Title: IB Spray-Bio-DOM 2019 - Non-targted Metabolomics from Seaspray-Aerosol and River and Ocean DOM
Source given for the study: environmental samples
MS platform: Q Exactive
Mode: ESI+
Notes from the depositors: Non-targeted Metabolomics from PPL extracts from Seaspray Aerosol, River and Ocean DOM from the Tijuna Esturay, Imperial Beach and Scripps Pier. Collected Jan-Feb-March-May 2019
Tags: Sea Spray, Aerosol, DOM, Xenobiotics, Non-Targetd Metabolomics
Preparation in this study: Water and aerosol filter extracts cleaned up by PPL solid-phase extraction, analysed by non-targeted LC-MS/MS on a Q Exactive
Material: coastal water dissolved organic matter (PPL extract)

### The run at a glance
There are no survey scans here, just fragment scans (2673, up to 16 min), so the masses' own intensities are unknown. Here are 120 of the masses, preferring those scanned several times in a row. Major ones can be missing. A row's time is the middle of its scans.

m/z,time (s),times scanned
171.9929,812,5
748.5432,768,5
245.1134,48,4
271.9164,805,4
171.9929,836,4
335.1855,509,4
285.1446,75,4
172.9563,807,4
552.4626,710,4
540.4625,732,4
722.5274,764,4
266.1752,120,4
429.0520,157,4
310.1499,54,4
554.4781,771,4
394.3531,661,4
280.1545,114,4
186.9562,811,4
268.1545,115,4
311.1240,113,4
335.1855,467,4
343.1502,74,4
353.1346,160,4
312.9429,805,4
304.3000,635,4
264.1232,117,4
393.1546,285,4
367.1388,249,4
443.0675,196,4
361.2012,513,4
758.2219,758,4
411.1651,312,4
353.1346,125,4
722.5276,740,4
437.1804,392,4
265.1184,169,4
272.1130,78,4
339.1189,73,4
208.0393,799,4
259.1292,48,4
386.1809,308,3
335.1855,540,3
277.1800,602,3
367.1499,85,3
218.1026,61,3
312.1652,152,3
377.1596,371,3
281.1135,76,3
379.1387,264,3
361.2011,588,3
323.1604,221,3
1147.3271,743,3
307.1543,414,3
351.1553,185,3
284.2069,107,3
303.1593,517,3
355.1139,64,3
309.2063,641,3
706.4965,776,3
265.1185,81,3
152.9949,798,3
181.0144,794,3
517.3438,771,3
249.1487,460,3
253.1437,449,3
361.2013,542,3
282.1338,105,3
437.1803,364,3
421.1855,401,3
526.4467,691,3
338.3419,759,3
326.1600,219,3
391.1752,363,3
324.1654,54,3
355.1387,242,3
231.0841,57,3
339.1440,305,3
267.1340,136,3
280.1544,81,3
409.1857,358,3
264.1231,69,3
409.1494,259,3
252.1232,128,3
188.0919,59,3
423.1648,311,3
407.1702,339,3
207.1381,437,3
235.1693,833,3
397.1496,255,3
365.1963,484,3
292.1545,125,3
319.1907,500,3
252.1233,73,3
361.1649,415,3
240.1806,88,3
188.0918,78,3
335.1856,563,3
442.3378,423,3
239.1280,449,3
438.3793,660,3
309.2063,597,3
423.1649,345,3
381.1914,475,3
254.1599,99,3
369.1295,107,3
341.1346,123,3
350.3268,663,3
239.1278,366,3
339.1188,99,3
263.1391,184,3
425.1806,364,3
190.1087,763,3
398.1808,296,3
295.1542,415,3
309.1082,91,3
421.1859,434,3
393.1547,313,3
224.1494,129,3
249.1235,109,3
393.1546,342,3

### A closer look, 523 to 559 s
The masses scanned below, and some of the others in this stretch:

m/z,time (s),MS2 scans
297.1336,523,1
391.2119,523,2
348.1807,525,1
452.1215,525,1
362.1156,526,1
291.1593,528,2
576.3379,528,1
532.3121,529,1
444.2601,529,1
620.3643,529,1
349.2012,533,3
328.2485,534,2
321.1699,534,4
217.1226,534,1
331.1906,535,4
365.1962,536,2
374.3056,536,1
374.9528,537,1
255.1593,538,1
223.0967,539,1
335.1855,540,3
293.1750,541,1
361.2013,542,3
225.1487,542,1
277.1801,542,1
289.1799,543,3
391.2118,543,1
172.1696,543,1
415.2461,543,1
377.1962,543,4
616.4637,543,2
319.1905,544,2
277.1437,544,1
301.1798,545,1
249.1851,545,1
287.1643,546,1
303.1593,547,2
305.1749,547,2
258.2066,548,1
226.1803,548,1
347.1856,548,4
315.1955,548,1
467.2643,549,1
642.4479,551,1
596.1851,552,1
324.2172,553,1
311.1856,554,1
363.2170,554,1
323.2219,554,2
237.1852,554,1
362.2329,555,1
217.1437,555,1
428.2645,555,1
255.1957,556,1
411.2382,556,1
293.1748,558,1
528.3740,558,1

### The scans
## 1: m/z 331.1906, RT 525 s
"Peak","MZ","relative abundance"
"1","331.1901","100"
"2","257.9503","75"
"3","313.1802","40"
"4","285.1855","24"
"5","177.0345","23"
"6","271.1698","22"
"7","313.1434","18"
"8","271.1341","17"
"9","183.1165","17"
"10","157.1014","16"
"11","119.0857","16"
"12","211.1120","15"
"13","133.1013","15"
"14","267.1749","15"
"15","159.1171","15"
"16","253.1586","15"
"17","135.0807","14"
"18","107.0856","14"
Ion formula C20H27O4+; adduct and structure open. (p = 1.00).
Peak formulas, by exact mass: 107.0856 C8H11+; 119.0857 C9H11+; 133.1013 C10H13+ (loss of C10H14O4); 135.0807 C9H11O+ (loss of C11H16O3); 157.1014 C12H13+ (loss of C8H14O4); 159.1171 C12H15+ (loss of C8H12O4); 183.1165 C14H15+ (loss of C6H12O4); 211.1120 C15H15O+ (loss of C5H12O3); 253.1586 C18H21O+ (loss of C2H6O3); 267.1749 C19H23O+ (loss of CH2O2 + H2O); 271.1341 C17H19O3+ (loss of C3H8O); 271.1698 C18H23O2+ (loss of C2H4O2); 285.1855 C19H25O2+ (loss of CH2O2); 313.1802 C20H25O3+ (loss of H2O); 331.1901 precursor

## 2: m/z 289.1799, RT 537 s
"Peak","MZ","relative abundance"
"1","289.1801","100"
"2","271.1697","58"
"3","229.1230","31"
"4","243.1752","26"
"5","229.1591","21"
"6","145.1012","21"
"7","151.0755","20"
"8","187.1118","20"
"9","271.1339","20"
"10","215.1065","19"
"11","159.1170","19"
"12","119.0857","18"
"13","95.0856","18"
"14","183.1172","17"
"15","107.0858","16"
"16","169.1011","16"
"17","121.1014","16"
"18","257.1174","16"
Ion formula C18H25O3+; adduct and structure open. (p = 1.00).
Peak formulas, by exact mass: 95.0856 C7H11+ (loss of C11H14O3); 107.0858 C8H11+ (loss of C10H14O3); 119.0857 C9H11+ (loss of C9H14O3); 121.1014 C9H13+ (loss of C9H12O3); 145.1012 C11H13+ (loss of C7H12O3); 151.0755 C9H11O2+ (loss of C9H14O); 159.1170 C12H15+ (loss of C6H10O3); 169.1011 C13H13+ (loss of C5H12O3); 183.1172 C14H15+ (loss of C4H10O3); 187.1118 C13H15O+ (loss of C5H10O2); 215.1065 C14H15O2+ (loss of C4H10O); 229.1230 C15H17O2+ (loss of C3H8O); 229.1591 C16H21O+ (loss of C2H4O2); 243.1752 C17H23O+ (loss of CH2O2); 271.1697 C18H23O2+ (loss of H2O); 289.1801 precursor

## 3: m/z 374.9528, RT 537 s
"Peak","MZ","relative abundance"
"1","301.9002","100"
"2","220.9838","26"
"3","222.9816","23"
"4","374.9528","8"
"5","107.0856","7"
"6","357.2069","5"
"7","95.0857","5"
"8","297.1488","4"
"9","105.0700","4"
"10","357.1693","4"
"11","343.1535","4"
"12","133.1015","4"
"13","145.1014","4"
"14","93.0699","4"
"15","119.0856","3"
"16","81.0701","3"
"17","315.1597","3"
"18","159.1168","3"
Small ions: 107.0856 C8H11+. Formula candidates: C16H9BrClN2O2+ 0.36. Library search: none.

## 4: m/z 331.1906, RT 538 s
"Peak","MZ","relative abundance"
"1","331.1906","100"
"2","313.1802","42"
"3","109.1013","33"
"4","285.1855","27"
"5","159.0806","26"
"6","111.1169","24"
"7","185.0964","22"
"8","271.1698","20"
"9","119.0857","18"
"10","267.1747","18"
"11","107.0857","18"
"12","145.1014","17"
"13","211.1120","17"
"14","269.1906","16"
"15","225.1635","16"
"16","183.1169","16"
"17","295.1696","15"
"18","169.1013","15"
Ion formula C20H27O4+; adduct and structure open. (p = 1.00).
Peak formulas, by exact mass: 107.0857 C8H11+; 109.1013 C8H13+; 111.1169 C8H15+; 119.0857 C9H11+; 145.1014 C11H13+ (loss of C9H14O4); 159.0806 C11H11O+ (loss of C9H16O3); 169.1013 C13H13+ (loss of C7H14O4); 183.1169 C14H15+ (loss of C6H12O4); 185.0964 C13H13O+ (loss of C7H14O3); 211.1120 C15H15O+ (loss of C5H12O3); 225.1635 C17H21+ (loss of C3H6O4); 267.1747 C19H23O+ (loss of CH2O2 + H2O); 269.1906 C19H25O+ (loss of CH2O3); 271.1698 C18H23O2+ (loss of C2H4O2); 285.1855 C19H25O2+ (loss of CH2O2); 295.1696 C20H23O2+ (loss of 2 H2O); 313.1802 C20H25O3+ (loss of H2O); 331.1906 precursor

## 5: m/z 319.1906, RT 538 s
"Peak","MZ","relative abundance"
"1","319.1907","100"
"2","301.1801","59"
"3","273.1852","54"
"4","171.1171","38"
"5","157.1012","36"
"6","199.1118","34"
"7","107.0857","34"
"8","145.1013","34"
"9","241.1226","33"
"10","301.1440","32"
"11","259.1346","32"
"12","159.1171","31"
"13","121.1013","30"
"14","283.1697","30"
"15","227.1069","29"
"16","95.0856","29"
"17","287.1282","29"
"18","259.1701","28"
Ion formula C19H27O4+; adduct and structure open. (p = 1.00).
Peak formulas, by exact mass: 95.0856 C7H11+; 107.0857 C8H11+; 121.1013 C9H13+ (loss of C10H14O4); 145.1013 C11H13+ (loss of C8H14O4); 157.1012 C12H13+ (loss of C7H14O4); 159.1171 C12H15+ (loss of C7H12O4); 171.1171 C13H15+ (loss of C6H12O4); 199.1118 C14H15O+ (loss of C5H12O3); 241.1226 C16H17O2+; 259.1701 C17H23O2+ (loss of C2H4O2); 273.1852 C18H25O2+ (loss of CH2O2); 283.1697 C19H23O2+ (loss of 2 H2O); 301.1801 C19H25O3+ (loss of H2O); 319.1907 precursor

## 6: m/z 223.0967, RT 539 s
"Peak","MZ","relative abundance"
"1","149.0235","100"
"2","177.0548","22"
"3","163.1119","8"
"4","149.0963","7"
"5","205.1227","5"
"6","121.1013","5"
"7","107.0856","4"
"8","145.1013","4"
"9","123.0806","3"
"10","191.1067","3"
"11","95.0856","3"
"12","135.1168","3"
Tentatively Diethyl phthalate, CCOC(=O)c1ccccc1C(=O)OCC or a related isomer (C12H14O4, [M+H]+). (p = 0.61).
Chance of each structure for C12H14O4 [M+H]+: Diethyl phthalate, CCOC(=O)c1ccccc1C(=O)OCC: 0.47; something else: 0.53
Peak formulas, by exact mass: 107.0856 C8H11+ (loss of C4H4O4); 121.1013 C9H13+ (loss of C3H2O4); 145.1013 C11H13+ (loss of CH2O4); 149.0235 C8H5O3+ (loss of C4H10O); 149.0963 C10H13O+ (loss of C2H2O3); 177.0548 C10H9O3+ (loss of C2H6O)

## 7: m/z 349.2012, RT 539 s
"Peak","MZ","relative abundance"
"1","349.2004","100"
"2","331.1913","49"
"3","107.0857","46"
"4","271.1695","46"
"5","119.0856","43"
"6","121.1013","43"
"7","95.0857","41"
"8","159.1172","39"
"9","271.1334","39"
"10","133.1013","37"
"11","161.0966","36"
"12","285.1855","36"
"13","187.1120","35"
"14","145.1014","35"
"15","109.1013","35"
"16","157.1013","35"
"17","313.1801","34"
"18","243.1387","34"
Ion C20H29O5+, likely [M+H]+ of C20H28O5; structure open. (p = 0.88).
Peak formulas, by exact mass: 95.0857 C7H11+; 107.0857 C8H11+; 109.1013 C8H13+; 119.0856 C9H11+; 121.1013 C9H13+; 133.1013 C10H13+; 145.1014 C11H13+; 157.1013 C12H13+ (loss of C8H16O5); 159.1172 C12H15+ (loss of C8H14O5); 161.0966 C11H13O+ (loss of C9H16O4); 187.1120 C13H15O+ (loss of C7H14O4); 243.1387 C16H19O2+ (loss of C4H10O3); 271.1334 C17H19O3+; 271.1695 C18H23O2+ (loss of C2H6O3); 285.1855 C19H25O2+ (loss of CH2O2 + H2O); 313.1801 C20H25O3+ (loss of 2 H2O); 331.1913 C20H27O4+ (loss of H2O); 349.2004 precursor

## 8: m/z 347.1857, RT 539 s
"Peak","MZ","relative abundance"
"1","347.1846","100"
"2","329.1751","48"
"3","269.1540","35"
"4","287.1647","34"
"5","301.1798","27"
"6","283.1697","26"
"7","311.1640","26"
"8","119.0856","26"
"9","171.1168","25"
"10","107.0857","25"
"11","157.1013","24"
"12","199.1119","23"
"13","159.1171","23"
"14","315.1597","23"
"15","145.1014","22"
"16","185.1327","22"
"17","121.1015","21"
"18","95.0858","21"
Ion formula C20H27O5+; adduct and structure open. (p = 1.00).
Peak formulas, by exact mass: 95.0858 C7H11+; 107.0857 C8H11+; 119.0856 C9H11+; 121.1015 C9H13+; 145.1014 C11H13+; 157.1013 C12H13+ (loss of C8H14O5); 159.1171 C12H15+ (loss of C8H12O5); 171.1168 C13H15+ (loss of C7H12O5); 185.1327 C14H17+ (loss of C6H10O5); 199.1119 C14H15O+ (loss of C6H12O4); 269.1540 C18H21O2+ (loss of C2H6O3); 283.1697 C19H23O2+ (loss of CH2O2 + H2O); 287.1647 C18H23O3+ (loss of C2H4O2); 301.1798 C19H25O3+ (loss of CH2O2); 311.1640 C20H23O3+ (loss of 2 H2O); 315.1597 C19H23O4+ (loss of CH4O); 329.1751 C20H25O4+ (loss of H2O); 347.1846 precursor

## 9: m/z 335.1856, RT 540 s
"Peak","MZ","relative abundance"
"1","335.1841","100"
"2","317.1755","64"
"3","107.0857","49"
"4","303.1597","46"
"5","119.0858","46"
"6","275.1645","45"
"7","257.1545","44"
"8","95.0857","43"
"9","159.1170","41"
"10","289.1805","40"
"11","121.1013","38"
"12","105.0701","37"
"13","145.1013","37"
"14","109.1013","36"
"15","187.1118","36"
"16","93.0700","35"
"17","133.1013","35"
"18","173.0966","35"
Ion formula C19H27O5+; adduct and structure open. (p = 1.00).
Peak formulas, by exact mass: 93.0700 C7H9+; 95.0857 C7H11+; 105.0701 C8H9+; 107.0857 C8H11+; 109.1013 C8H13+; 119.0858 C9H11+; 121.1013 C9H13+; 133.1013 C10H13+; 145.1013 C11H13+ (loss of C8H14O5); 159.1170 C12H15+ (loss of C7H12O5); 173.0966 C12H13O+ (loss of C7H14O4); 187.1118 C13H15O+ (loss of C6H12O4); 257.1545 C17H21O2+ (loss of C2H6O3); 275.1645 C17H23O3+ (loss of C2H4O2); 289.1805 C18H25O3+ (loss of CH2O2); 303.1597 C18H23O4+ (loss of CH4O); 317.1755 C19H25O4+ (loss of H2O); 335.1841 precursor

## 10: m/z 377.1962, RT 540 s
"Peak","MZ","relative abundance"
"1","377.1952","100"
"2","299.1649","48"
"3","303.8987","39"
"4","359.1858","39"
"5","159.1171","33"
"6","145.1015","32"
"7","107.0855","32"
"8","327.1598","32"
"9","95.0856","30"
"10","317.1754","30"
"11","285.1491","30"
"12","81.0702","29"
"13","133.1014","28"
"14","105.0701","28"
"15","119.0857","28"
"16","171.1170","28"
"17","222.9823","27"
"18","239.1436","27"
Ion C21H29O6+, likely [M+H]+ of C21H28O6; structure open. (p = 0.91).
Peak formulas, by exact mass: 81.0702 C6H9+; 95.0856 C7H11+; 105.0701 C8H9+; 107.0855 C8H11+; 119.0857 C9H11+; 133.1014 C10H13+; 145.1015 C11H13+; 159.1171 C12H15+; 171.1170 C13H15+; 239.1436 C17H19O+ (loss of C4H10O5); 285.1491 C18H21O3+ (loss of C3H8O3); 299.1649 C19H23O3+ (loss of C2H6O3); 317.1754 C19H25O4+ (loss of C2H4O2); 327.1598 C20H23O4+; 359.1858 C21H27O5+ (loss of H2O); 377.1952 precursor

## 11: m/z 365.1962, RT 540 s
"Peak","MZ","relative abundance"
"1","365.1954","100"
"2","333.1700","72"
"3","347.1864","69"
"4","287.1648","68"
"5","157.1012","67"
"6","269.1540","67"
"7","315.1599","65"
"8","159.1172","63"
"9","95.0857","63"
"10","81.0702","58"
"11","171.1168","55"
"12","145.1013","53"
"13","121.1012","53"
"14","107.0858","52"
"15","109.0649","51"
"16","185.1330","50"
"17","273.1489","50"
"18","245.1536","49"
Ion C20H29O6+, likely [M+H]+ of C20H28O6; structure open. (p = 0.77).
Peak formulas, by exact mass: 81.0702 C6H9+; 95.0857 C7H11+; 107.0858 C8H11+; 109.0649 C7H9O+; 121.1012 C9H13+; 145.1013 C11H13+; 157.1012 C12H13+; 159.1172 C12H15+; 171.1168 C13H15+ (loss of C7H14O6); 185.1330 C14H17+ (loss of C6H12O6); 245.1536 C16H21O2+ (loss of C4H8O4); 269.1540 C18H21O2+; 273.1489 C17H21O3+ (loss of C3H8O3); 287.1648 C18H23O3+ (loss of C2H6O3); 315.1599 C19H23O4+; 333.1700 C19H25O5+ (loss of CH4O); 347.1864 C20H27O5+ (loss of H2O); 365.1954 precursor

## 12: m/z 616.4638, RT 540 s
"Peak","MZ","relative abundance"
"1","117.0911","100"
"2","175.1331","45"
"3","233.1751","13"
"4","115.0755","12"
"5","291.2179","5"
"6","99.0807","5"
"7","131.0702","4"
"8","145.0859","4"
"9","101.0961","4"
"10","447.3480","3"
[M+NH4]+ of C30H62O11: PPG (10), CC(O)COC(C)COC(C)COC(C)COC(C)COC(C)COC(C)COC(C)COC(C)COC(C)CO, or an isomer much like it. (p = 0.93).
Chance of each structure for C30H62O11 [M+NH4]+: PPG (10), CC(O)COC(C)COC(C)COC(C)COC(C)COC(C)COC(C)COC(C)COC(C)COC(C)CO: 0.47; CC(O)COC(C)COC(C)COC(C)COC(C)COCC(C)OCC(C)OCC(C)OCC(C)OCC(C)O: 0.10; something else: 0.43
Peak formulas, by exact mass: 99.0807 C6H11O+; 115.0755 C6H11O2+; 117.0911 C6H13O2+; 131.0702 C6H11O3+; 175.1331 C9H19O3+; 233.1751 C12H25O4+; 291.2179 C15H31O5+

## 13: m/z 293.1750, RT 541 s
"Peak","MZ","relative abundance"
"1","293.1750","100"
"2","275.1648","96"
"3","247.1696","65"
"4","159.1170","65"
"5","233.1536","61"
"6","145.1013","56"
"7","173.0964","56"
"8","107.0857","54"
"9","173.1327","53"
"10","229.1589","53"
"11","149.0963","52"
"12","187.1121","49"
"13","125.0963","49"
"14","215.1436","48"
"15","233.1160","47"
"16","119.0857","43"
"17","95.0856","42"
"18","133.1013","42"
Ion formula C17H25O4+; adduct and structure open. (p = 1.00).
Peak formulas, by exact mass: 95.0856 C7H11+ (loss of C10H14O4); 107.0857 C8H11+ (loss of C9H14O4); 119.0857 C9H11+ (loss of C8H14O4); 125.0963 C8H13O+ (loss of C9H12O3); 133.1013 C10H13+ (loss of C7H12O4); 145.1013 C11H13+ (loss of C6H12O4); 149.0963 C10H13O+ (loss of C7H12O3); 159.1170 C12H15+ (loss of C5H10O4); 173.0964 C12H13O+ (loss of C5H12O3); 173.1327 C13H17+ (loss of C4H8O4); 187.1121 C13H15O+ (loss of C4H10O3); 215.1436 C15H19O+ (loss of C2H6O3); 229.1589 C16H21O+ (loss of CH2O2 + H2O); 233.1536 C15H21O2+ (loss of C2H4O2); 247.1696 C16H23O2+ (loss of CH2O2); 275.1648 C17H23O3+ (loss of H2O); 293.1750 precursor

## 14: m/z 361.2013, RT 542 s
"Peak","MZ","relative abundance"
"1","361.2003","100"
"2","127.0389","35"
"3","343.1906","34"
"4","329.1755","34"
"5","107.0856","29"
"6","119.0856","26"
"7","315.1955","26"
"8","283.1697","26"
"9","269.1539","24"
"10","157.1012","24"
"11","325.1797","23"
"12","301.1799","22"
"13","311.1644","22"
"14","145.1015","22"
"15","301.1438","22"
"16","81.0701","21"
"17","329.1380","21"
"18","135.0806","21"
Ion formula C21H29O5+; adduct and structure open. (p = 1.00).
Peak formulas, by exact mass: 81.0701 C6H9+; 107.0856 C8H11+; 119.0856 C9H11+; 127.0389 C6H7O3+; 135.0806 C9H11O+; 145.1015 C11H13+; 157.1012 C12H13+; 269.1539 C18H21O2+ (loss of C3H8O3); 283.1697 C19H23O2+ (loss of C2H6O3); 301.1438 C18H21O4+ (loss of C3H8O); 301.1799 C19H25O3+ (loss of C2H4O2); 311.1644 C20H23O3+; 315.1955 C20H27O3+ (loss of CH2O2); 325.1797 C21H25O3+ (loss of 2 H2O); 329.1755 C20H25O4+ (loss of CH4O); 343.1906 C21H27O4+ (loss of H2O); 361.2003 precursor

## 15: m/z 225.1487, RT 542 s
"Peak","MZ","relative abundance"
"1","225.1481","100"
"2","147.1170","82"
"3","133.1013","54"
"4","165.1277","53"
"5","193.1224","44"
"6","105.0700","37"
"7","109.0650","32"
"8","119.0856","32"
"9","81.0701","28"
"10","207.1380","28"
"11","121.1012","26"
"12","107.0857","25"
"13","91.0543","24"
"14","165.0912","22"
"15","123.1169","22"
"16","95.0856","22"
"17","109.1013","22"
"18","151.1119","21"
Ion C13H21O3+, likely [M+H]+ of C13H20O3; structure open. (p = 0.97).
Chance of each structure for C13H20O3 [M+H]+: Methyl jasmonate, CCC=CCC1C(=O)CCC1CC(=O)OC: 0.21; something else: 0.79
Peak formulas, by exact mass: 81.0701 C6H9+ (loss of C7H12O3); 91.0543 C7H7+ (loss of C6H14O3); 95.0856 C7H11+ (loss of C6H10O3); 105.0700 C8H9+ (loss of C5H12O3); 107.0857 C8H11+ (loss of C5H10O3); 109.0650 C7H9O+ (loss of C6H12O2); 109.1013 C8H13+ (loss of C5H8O3); 119.0856 C9H11+ (loss of C4H10O3); 121.1012 C9H13+ (loss of C4H8O3); 123.1169 C9H15+ (loss of C4H6O3); 133.1013 C10H13+ (loss of C3H8O3); 147.1170 C11H15+ (loss of C2H6O3); 151.1119 C10H15O+ (loss of C3H6O2); 165.0912 C10H13O2+ (loss of C3H8O); 165.1277 C11H17O+ (loss of C2H4O2); 193.1224 C12H17O2+ (loss of CH4O); 207.1380 C13H19O2+ (loss of H2O); 225.1481 precursor

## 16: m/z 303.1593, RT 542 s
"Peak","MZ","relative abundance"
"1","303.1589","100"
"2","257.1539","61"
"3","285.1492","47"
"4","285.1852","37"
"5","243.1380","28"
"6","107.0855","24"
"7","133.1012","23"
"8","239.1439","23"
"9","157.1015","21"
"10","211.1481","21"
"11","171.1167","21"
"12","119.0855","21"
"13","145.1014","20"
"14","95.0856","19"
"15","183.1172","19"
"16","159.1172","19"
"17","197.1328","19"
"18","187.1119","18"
Ion formula C18H23O4+; adduct and structure open. (p = 1.00).
Peak formulas, by exact mass: 95.0856 C7H11+; 107.0855 C8H11+ (loss of C10H12O4); 119.0855 C9H11+ (loss of C9H12O4); 133.1012 C10H13+ (loss of C8H10O4); 145.1014 C11H13+ (loss of C7H10O4); 157.1015 C12H13+ (loss of C6H10O4); 159.1172 C12H15+ (loss of C6H8O4); 171.1167 C13H15+ (loss of C5H8O4); 183.1172 C14H15+ (loss of C4H8O4); 187.1119 C13H15O+ (loss of C5H8O3); 197.1328 C15H17+ (loss of C3H6O4); 211.1481 C16H19+ (loss of C2H4O4); 239.1439 C17H19O+ (loss of CH2O2 + H2O); 243.1380 C16H19O2+ (loss of C2H4O2); 257.1539 C17H21O2+ (loss of CH2O2); 285.1492 C18H21O3+ (loss of H2O); 303.1589 precursor

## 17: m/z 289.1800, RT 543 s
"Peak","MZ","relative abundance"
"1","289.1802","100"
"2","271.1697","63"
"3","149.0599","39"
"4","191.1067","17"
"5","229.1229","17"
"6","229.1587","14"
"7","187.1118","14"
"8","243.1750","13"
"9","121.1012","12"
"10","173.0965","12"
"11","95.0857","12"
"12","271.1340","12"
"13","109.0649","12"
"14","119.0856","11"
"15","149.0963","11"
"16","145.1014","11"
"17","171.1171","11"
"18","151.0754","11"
Ion formula C18H25O3+; adduct and structure open. (p = 1.00).
Peak formulas, by exact mass: 95.0857 C7H11+ (loss of C11H14O3); 109.0649 C7H9O+ (loss of C11H16O2); 119.0856 C9H11+ (loss of C9H14O3); 121.1012 C9H13+ (loss of C9H12O3); 145.1014 C11H13+ (loss of C7H12O3); 149.0599 C9H9O2+ (loss of C9H16O); 149.0963 C10H13O+ (loss of C8H12O2); 151.0754 C9H11O2+ (loss of C9H14O); 171.1171 C13H15+ (loss of C5H10O3); 173.0965 C12H13O+ (loss of C6H12O2); 187.1118 C13H15O+ (loss of C5H10O2); 191.1067 C12H15O2+ (loss of C6H10O); 229.1229 C15H17O2+ (loss of C3H8O); 229.1587 C16H21O+ (loss of C2H4O2); 243.1750 C17H23O+ (loss of CH2O2); 271.1697 C18H23O2+ (loss of H2O); 289.1802 precursor

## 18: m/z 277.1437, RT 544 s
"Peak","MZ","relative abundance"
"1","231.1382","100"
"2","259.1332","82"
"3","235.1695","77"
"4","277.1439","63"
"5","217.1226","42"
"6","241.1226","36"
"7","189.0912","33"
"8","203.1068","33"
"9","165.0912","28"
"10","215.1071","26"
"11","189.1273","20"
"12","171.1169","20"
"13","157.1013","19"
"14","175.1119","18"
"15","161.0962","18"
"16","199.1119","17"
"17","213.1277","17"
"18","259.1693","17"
Ion formula C16H21O4+; adduct and structure open. (p = 1.00).
Peak formulas, by exact mass: 157.1013 C12H13+ (loss of C4H8O4); 161.0962 C11H13O+ (loss of C5H8O3); 165.0912 C10H13O2+ (loss of C6H8O2); 171.1169 C13H15+ (loss of C3H6O4); 175.1119 C12H15O+ (loss of C4H6O3); 189.0912 C12H13O2+ (loss of C4H8O2); 189.1273 C13H17O+ (loss of C3H4O3); 199.1119 C14H15O+ (loss of C2H6O3); 203.1068 C13H15O2+ (loss of C3H6O2); 213.1277 C15H17O+ (loss of CH2O2 + H2O); 215.1071 C14H15O2+ (loss of C2H6O2); 217.1226 C14H17O2+ (loss of C2H4O2); 231.1382 C15H19O2+ (loss of CH2O2); 241.1226 C16H17O2+ (loss of 2 H2O); 259.1332 C16H19O3+ (loss of H2O); 277.1439 precursor

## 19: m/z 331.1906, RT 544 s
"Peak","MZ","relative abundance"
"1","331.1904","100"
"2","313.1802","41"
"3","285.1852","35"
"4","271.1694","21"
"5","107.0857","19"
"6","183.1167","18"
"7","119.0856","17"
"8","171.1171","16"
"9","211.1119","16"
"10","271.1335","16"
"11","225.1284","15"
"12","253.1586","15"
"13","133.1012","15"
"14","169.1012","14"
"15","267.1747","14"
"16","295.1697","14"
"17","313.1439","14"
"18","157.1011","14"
Ion formula C20H27O4+; adduct and structure open. (p = 1.00).
Peak formulas, by exact mass: 107.0857 C8H11+; 119.0856 C9H11+; 133.1012 C10H13+ (loss of C10H14O4); 157.1011 C12H13+ (loss of C8H14O4); 169.1012 C13H13+ (loss of C7H14O4); 171.1171 C13H15+ (loss of C7H12O4); 183.1167 C14H15+ (loss of C6H12O4); 211.1119 C15H15O+ (loss of C5H12O3); 225.1284 C16H17O+ (loss of C4H10O3); 253.1586 C18H21O+ (loss of C2H6O3); 267.1747 C19H23O+ (loss of CH2O2 + H2O); 271.1335 C17H19O3+ (loss of C3H8O); 271.1694 C18H23O2+ (loss of C2H4O2); 285.1852 C19H25O2+ (loss of CH2O2); 295.1697 C20H23O2+ (loss of 2 H2O); 313.1802 C20H25O3+ (loss of H2O); 331.1904 precursor

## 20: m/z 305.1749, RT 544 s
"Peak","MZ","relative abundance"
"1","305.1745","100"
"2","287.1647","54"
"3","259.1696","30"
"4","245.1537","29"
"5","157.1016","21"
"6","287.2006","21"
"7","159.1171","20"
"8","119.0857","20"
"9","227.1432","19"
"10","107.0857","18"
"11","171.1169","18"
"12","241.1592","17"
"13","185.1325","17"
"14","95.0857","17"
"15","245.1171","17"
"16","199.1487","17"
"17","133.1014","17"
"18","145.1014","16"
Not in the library, but it fragments like parthenolide (C=C1C(=O)OC2C1CCC(C)=CCCC1(C)OC21) offset by +56.0262 = +C3H4O. 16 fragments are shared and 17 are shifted. That gives C18H24O4 ([M+H]+). The scaffold is a hypothesis.
Peak formulas, by exact mass: 95.0857 C7H11+; 107.0857 C8H11+ (loss of C10H14O4); 119.0857 C9H11+ (loss of C9H14O4); 133.1014 C10H13+ (loss of C8H12O4); 145.1014 C11H13+ (loss of C7H12O4); 157.1016 C12H13+ (loss of C6H12O4); 159.1171 C12H15+ (loss of C6H10O4); 171.1169 C13H15+ (loss of C5H10O4); 185.1325 C14H17+ (loss of C4H8O4); 227.1432 C16H19O+ (loss of C2H6O3); 241.1592 C17H21O+ (loss of CH2O2 + H2O); 245.1171 C15H17O3+ (loss of C3H8O); 245.1537 C16H21O2+ (loss of C2H4O2); 259.1696 C17H23O2+ (loss of CH2O2); 287.1647 C18H23O3+ (loss of H2O); 305.1745 precursor

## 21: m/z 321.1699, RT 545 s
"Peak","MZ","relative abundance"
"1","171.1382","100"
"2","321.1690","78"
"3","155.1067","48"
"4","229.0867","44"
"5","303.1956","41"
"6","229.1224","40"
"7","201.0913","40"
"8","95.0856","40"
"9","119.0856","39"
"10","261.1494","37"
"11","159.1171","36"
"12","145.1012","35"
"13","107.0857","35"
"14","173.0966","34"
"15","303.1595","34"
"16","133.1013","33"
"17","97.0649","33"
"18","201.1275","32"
Ion formula C18H25O5+; adduct and structure open. (p = 1.00).
Peak formulas, by exact mass: 95.0856 C7H11+; 97.0649 C6H9O+; 107.0857 C8H11+; 119.0856 C9H11+; 133.1013 C10H13+ (loss of C8H12O5); 145.1012 C11H13+ (loss of C7H12O5); 155.1067 C9H15O2+ (loss of C9H10O3); 159.1171 C12H15+ (loss of C6H10O5); 171.1382 C10H19O2+ (loss of C8H6O3); 173.0966 C12H13O+ (loss of C6H12O4); 201.0913 C13H13O2+ (loss of C5H12O3); 201.1275 C14H17O+ (loss of C4H8O4); 229.1224 C15H17O2+ (loss of C3H8O3); 261.1494 C16H21O3+ (loss of C2H4O2); 303.1595 C18H23O4+ (loss of H2O); 321.1690 precursor

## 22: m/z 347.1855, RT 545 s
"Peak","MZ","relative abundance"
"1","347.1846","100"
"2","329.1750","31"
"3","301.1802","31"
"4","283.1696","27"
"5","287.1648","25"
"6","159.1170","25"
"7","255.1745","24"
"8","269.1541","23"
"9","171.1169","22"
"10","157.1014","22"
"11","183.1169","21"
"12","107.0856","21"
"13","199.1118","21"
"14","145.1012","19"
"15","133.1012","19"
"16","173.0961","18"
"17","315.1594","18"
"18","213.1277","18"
Ion formula C20H27O5+; adduct and structure open. (p = 1.00).
Peak formulas, by exact mass: 107.0856 C8H11+; 133.1012 C10H13+; 145.1012 C11H13+; 157.1014 C12H13+ (loss of C8H14O5); 159.1170 C12H15+ (loss of C8H12O5); 171.1169 C13H15+ (loss of C7H12O5); 173.0961 C12H13O+ (loss of C8H14O4); 183.1169 C14H15+ (loss of C6H12O5); 199.1118 C14H15O+ (loss of C6H12O4); 213.1277 C15H17O+ (loss of C5H10O4); 255.1745 C18H23O+ (loss of C2H4O4); 269.1541 C18H21O2+ (loss of C2H6O3); 283.1696 C19H23O2+ (loss of CH2O2 + H2O); 287.1648 C18H23O3+ (loss of C2H4O2); 301.1802 C19H25O3+ (loss of CH2O2); 315.1594 C19H23O4+ (loss of CH4O); 329.1750 C20H25O4+ (loss of H2O); 347.1846 precursor

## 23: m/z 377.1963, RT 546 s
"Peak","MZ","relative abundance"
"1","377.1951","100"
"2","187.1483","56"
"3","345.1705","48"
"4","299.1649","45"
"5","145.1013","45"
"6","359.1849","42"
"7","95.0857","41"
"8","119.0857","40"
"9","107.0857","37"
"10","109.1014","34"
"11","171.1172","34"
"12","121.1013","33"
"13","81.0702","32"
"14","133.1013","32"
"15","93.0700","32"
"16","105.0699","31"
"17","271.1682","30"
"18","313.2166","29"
Ion formula C21H29O6+; adduct and structure open. (p = 1.00).
Peak formulas, by exact mass: 81.0702 C6H9+; 93.0700 C7H9+; 95.0857 C7H11+; 105.0699 C8H9+; 107.0857 C8H11+; 109.1014 C8H13+; 119.0857 C9H11+; 121.1013 C9H13+; 133.1013 C10H13+; 145.1013 C11H13+; 171.1172 C13H15+; 187.1483 C14H19+ (loss of C7H10O6); 299.1649 C19H23O3+ (loss of C2H6O3); 345.1705 C20H25O5+ (loss of CH4O); 359.1849 C21H27O5+ (loss of H2O); 377.1951 precursor

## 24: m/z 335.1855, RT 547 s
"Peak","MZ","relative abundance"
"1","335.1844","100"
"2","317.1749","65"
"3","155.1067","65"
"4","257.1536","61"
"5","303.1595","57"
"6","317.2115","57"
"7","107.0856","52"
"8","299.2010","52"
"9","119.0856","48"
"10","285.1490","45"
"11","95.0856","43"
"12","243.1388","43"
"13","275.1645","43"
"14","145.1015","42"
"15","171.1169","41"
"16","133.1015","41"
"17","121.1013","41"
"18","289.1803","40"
Ion formula C19H27O5+; adduct and structure open. (p = 1.00).
Peak formulas, by exact mass: 95.0856 C7H11+; 107.0856 C8H11+; 119.0856 C9H11+; 121.1013 C9H13+; 133.1015 C10H13+; 145.1015 C11H13+ (loss of C8H14O5); 155.1067 C9H15O2+ (loss of C10H12O3); 171.1169 C13H15+ (loss of C6H12O5); 243.1388 C16H19O2+ (loss of C3H8O3); 257.1536 C17H21O2+ (loss of C2H6O3); 275.1645 C17H23O3+ (loss of C2H4O2); 285.1490 C18H21O3+; 289.1803 C18H25O3+ (loss of CH2O2); 303.1595 C18H23O4+ (loss of CH4O); 317.1749 C19H25O4+ (loss of H2O); 335.1844 precursor

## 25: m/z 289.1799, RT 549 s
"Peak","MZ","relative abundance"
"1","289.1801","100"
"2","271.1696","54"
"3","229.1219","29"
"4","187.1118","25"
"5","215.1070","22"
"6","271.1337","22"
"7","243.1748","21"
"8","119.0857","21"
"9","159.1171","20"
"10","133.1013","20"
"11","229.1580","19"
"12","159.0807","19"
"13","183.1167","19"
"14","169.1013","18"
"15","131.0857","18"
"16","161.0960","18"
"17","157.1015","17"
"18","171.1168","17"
Ion formula C18H25O3+; adduct and structure open. (p = 0.99).
Peak formulas, by exact mass: 119.0857 C9H11+ (loss of C9H14O3); 131.0857 C10H11+ (loss of C8H14O3); 133.1013 C10H13+ (loss of C8H12O3); 157.1015 C12H13+ (loss of C6H12O3); 159.0807 C11H11O+ (loss of C7H14O2); 159.1171 C12H15+ (loss of C6H10O3); 161.0960 C11H13O+ (loss of C7H12O2); 169.1013 C13H13+ (loss of C5H12O3); 171.1168 C13H15+ (loss of C5H10O3); 183.1167 C14H15+ (loss of C4H10O3); 187.1118 C13H15O+ (loss of C5H10O2); 215.1070 C14H15O2+ (loss of C4H10O); 229.1219 C15H17O2+ (loss of C3H8O); 229.1580 C16H21O+ (loss of C2H4O2); 243.1748 C17H23O+ (loss of CH2O2); 271.1696 C18H23O2+ (loss of H2O); 289.1801 precursor

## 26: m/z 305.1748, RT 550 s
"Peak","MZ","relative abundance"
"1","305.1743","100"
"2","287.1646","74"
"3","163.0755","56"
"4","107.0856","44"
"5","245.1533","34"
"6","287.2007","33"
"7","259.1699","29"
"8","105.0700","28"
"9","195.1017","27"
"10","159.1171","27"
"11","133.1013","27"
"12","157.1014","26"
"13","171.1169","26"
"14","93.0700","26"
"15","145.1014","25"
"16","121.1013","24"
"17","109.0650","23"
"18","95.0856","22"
Ion formula C18H25O4+; adduct and structure open. (p = 1.00).
Peak formulas, by exact mass: 93.0700 C7H9+; 95.0856 C7H11+; 105.0700 C8H9+; 107.0856 C8H11+ (loss of C10H14O4); 109.0650 C7H9O+ (loss of C11H16O3); 121.1013 C9H13+ (loss of C9H12O4); 133.1013 C10H13+ (loss of C8H12O4); 145.1014 C11H13+ (loss of C7H12O4); 157.1014 C12H13+ (loss of C6H12O4); 159.1171 C12H15+ (loss of C6H10O4); 163.0755 C10H11O2+ (loss of C8H14O2); 171.1169 C13H15+ (loss of C5H10O4); 195.1017 C11H15O3+ (loss of C7H10O); 245.1533 C16H21O2+ (loss of C2H4O2); 259.1699 C17H23O2+ (loss of CH2O2); 287.1646 C18H23O3+ (loss of H2O); 305.1743 precursor

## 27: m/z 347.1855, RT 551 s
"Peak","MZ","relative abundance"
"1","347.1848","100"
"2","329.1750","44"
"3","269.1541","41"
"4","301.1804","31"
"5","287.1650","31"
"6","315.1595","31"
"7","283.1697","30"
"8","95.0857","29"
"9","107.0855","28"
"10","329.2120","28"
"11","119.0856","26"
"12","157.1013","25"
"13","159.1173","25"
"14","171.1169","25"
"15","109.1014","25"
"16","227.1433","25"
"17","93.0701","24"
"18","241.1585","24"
Ion formula C20H27O5+; adduct and structure open. (p = 1.00).
Peak formulas, by exact mass: 93.0701 C7H9+; 95.0857 C7H11+; 107.0855 C8H11+; 109.1014 C8H13+; 119.0856 C9H11+; 157.1013 C12H13+ (loss of C8H14O5); 159.1173 C12H15+ (loss of C8H12O5); 171.1169 C13H15+ (loss of C7H12O5); 227.1433 C16H19O+ (loss of C4H8O4); 241.1585 C17H21O+ (loss of C3H6O4); 269.1541 C18H21O2+ (loss of C2H6O3); 283.1697 C19H23O2+ (loss of CH2O2 + H2O); 287.1650 C18H23O3+ (loss of C2H4O2); 301.1804 C19H25O3+ (loss of CH2O2); 315.1595 C19H23O4+ (loss of CH4O); 329.1750 C20H25O4+ (loss of H2O); 347.1848 precursor

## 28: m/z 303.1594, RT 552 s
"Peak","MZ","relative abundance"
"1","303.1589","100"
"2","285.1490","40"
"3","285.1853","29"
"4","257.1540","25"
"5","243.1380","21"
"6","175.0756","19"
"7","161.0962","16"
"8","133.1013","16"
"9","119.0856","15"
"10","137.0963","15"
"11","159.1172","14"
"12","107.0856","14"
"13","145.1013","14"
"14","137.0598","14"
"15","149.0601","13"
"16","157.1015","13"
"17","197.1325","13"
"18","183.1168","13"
Ion formula C18H23O4+; adduct and structure open. (p = 1.00).
Peak formulas, by exact mass: 107.0856 C8H11+ (loss of C10H12O4); 119.0856 C9H11+ (loss of C9H12O4); 133.1013 C10H13+ (loss of C8H10O4); 137.0598 C8H9O2+ (loss of C10H14O2); 137.0963 C9H13O+ (loss of C9H10O3); 145.1013 C11H13+ (loss of C7H10O4); 149.0601 C9H9O2+ (loss of C9H14O2); 157.1015 C12H13+ (loss of C6H10O4); 159.1172 C12H15+ (loss of C6H8O4); 161.0962 C11H13O+ (loss of C7H10O3); 175.0756 C11H11O2+ (loss of C7H12O2); 183.1168 C14H15+ (loss of C4H8O4); 197.1325 C15H17+ (loss of C3H6O4); 243.1380 C16H19O2+ (loss of C2H4O2); 257.1540 C17H21O2+ (loss of CH2O2); 285.1490 C18H21O3+ (loss of H2O); 303.1589 precursor

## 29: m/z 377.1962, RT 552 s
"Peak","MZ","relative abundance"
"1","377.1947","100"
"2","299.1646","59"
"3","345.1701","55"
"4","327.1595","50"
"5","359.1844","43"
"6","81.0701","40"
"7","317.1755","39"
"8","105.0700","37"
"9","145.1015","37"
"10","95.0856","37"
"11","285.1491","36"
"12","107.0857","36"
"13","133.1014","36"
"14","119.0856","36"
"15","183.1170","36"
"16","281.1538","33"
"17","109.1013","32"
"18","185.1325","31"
Ion C21H29O6+, likely [M+H]+ of C21H28O6; structure open. (p = 0.87).
Peak formulas, by exact mass: 81.0701 C6H9+; 95.0856 C7H11+; 105.0700 C8H9+; 107.0857 C8H11+; 109.1013 C8H13+; 119.0856 C9H11+; 133.1014 C10H13+; 145.1015 C11H13+; 183.1170 C14H15+ (loss of C7H14O6); 185.1325 C14H17+ (loss of C7H12O6); 281.1538 C19H21O2+; 285.1491 C18H21O3+ (loss of C3H8O3); 299.1646 C19H23O3+ (loss of C2H6O3); 317.1755 C19H25O4+ (loss of C2H4O2); 327.1595 C20H23O4+; 345.1701 C20H25O5+ (loss of CH4O); 377.1947 precursor

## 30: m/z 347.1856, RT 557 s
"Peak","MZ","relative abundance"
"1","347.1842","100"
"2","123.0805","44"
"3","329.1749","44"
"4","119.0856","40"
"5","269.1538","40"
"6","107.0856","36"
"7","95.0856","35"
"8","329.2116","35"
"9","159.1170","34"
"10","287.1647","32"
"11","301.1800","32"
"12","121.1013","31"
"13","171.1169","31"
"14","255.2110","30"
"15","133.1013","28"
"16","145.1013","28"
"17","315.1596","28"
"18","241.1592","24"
Ion formula C20H27O5+; adduct and structure open. (p = 1.00).
Peak formulas, by exact mass: 95.0856 C7H11+; 107.0856 C8H11+; 119.0856 C9H11+; 121.1013 C9H13+; 123.0805 C8H11O+; 133.1013 C10H13+; 145.1013 C11H13+; 159.1170 C12H15+ (loss of C8H12O5); 171.1169 C13H15+ (loss of C7H12O5); 241.1592 C17H21O+ (loss of C3H6O4); 269.1538 C18H21O2+ (loss of C2H6O3); 287.1647 C18H23O3+ (loss of C2H4O2); 301.1800 C19H25O3+ (loss of CH2O2); 315.1596 C19H23O4+ (loss of CH4O); 329.1749 C20H25O4+ (loss of H2O); 347.1842 precursor

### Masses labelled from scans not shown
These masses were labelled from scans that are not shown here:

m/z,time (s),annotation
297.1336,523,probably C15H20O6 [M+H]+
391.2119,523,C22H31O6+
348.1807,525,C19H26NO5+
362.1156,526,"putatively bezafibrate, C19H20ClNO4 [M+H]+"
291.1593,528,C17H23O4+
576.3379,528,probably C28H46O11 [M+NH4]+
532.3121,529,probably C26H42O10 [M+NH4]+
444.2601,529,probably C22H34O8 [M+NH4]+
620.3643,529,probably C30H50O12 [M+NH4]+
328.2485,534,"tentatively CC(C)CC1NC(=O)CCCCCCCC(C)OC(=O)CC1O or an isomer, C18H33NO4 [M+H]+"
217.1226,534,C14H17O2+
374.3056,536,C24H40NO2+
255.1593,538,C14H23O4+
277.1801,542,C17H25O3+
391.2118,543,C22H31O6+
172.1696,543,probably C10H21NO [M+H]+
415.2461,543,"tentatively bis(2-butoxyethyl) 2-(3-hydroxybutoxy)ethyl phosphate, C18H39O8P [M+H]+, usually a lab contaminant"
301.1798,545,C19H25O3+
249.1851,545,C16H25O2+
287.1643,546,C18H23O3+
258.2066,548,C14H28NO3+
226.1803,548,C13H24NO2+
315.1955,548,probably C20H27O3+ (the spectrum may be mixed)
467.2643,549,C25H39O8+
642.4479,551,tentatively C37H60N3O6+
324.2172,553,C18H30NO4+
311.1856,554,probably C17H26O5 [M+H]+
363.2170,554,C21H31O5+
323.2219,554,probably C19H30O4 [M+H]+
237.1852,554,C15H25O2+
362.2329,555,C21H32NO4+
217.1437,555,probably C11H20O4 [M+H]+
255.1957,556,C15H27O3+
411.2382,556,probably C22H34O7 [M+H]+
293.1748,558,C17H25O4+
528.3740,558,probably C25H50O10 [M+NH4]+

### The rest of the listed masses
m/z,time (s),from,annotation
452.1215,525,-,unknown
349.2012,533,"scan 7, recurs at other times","probably C20H28O5 [M+H]+ (perhaps background, or a peak's tail)"
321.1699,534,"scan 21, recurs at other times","C18H25O5+ (perhaps background, or a peak's tail)"
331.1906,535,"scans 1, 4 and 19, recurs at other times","C20H27O4+ (perhaps background, or a peak's tail)"
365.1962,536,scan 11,probably C20H28O6 [M+H]+
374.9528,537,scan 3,unknown
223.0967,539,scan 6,"tentatively Diethyl phthalate or an isomer, C12H14O4 [M+H]+, usually a lab contaminant"
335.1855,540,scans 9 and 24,C19H27O5+
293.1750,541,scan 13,C17H25O4+
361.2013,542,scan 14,C21H29O5+
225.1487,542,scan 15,probably C13H20O3 [M+H]+
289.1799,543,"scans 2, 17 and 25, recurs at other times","C18H25O3+ (perhaps background, or a peak's tail)"
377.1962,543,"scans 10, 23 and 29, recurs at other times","probably C21H28O6 [M+H]+ (perhaps background, or a peak's tail)"
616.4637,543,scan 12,"PPG (10) or an isomer, C30H62O11 [M+NH4]+, usually a lab contaminant"
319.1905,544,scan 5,C19H27O4+
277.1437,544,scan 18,C16H21O4+
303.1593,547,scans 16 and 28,C18H23O4+
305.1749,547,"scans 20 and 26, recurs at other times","probably C18H24O4 [M+H]+ (perhaps background, or a peak's tail)"
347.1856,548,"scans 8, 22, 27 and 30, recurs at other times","C20H27O5+ (perhaps background, or a peak's tail)"
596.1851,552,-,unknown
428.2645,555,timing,probably [M+NH4]+ of the molecule that gives 411.2382 (C22H34O7)

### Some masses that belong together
- At 556 s, 2 masses probably come from one molecule, C22H34O7: 411.2382 [M+H]+ and 428.2645 [M+NH4]+.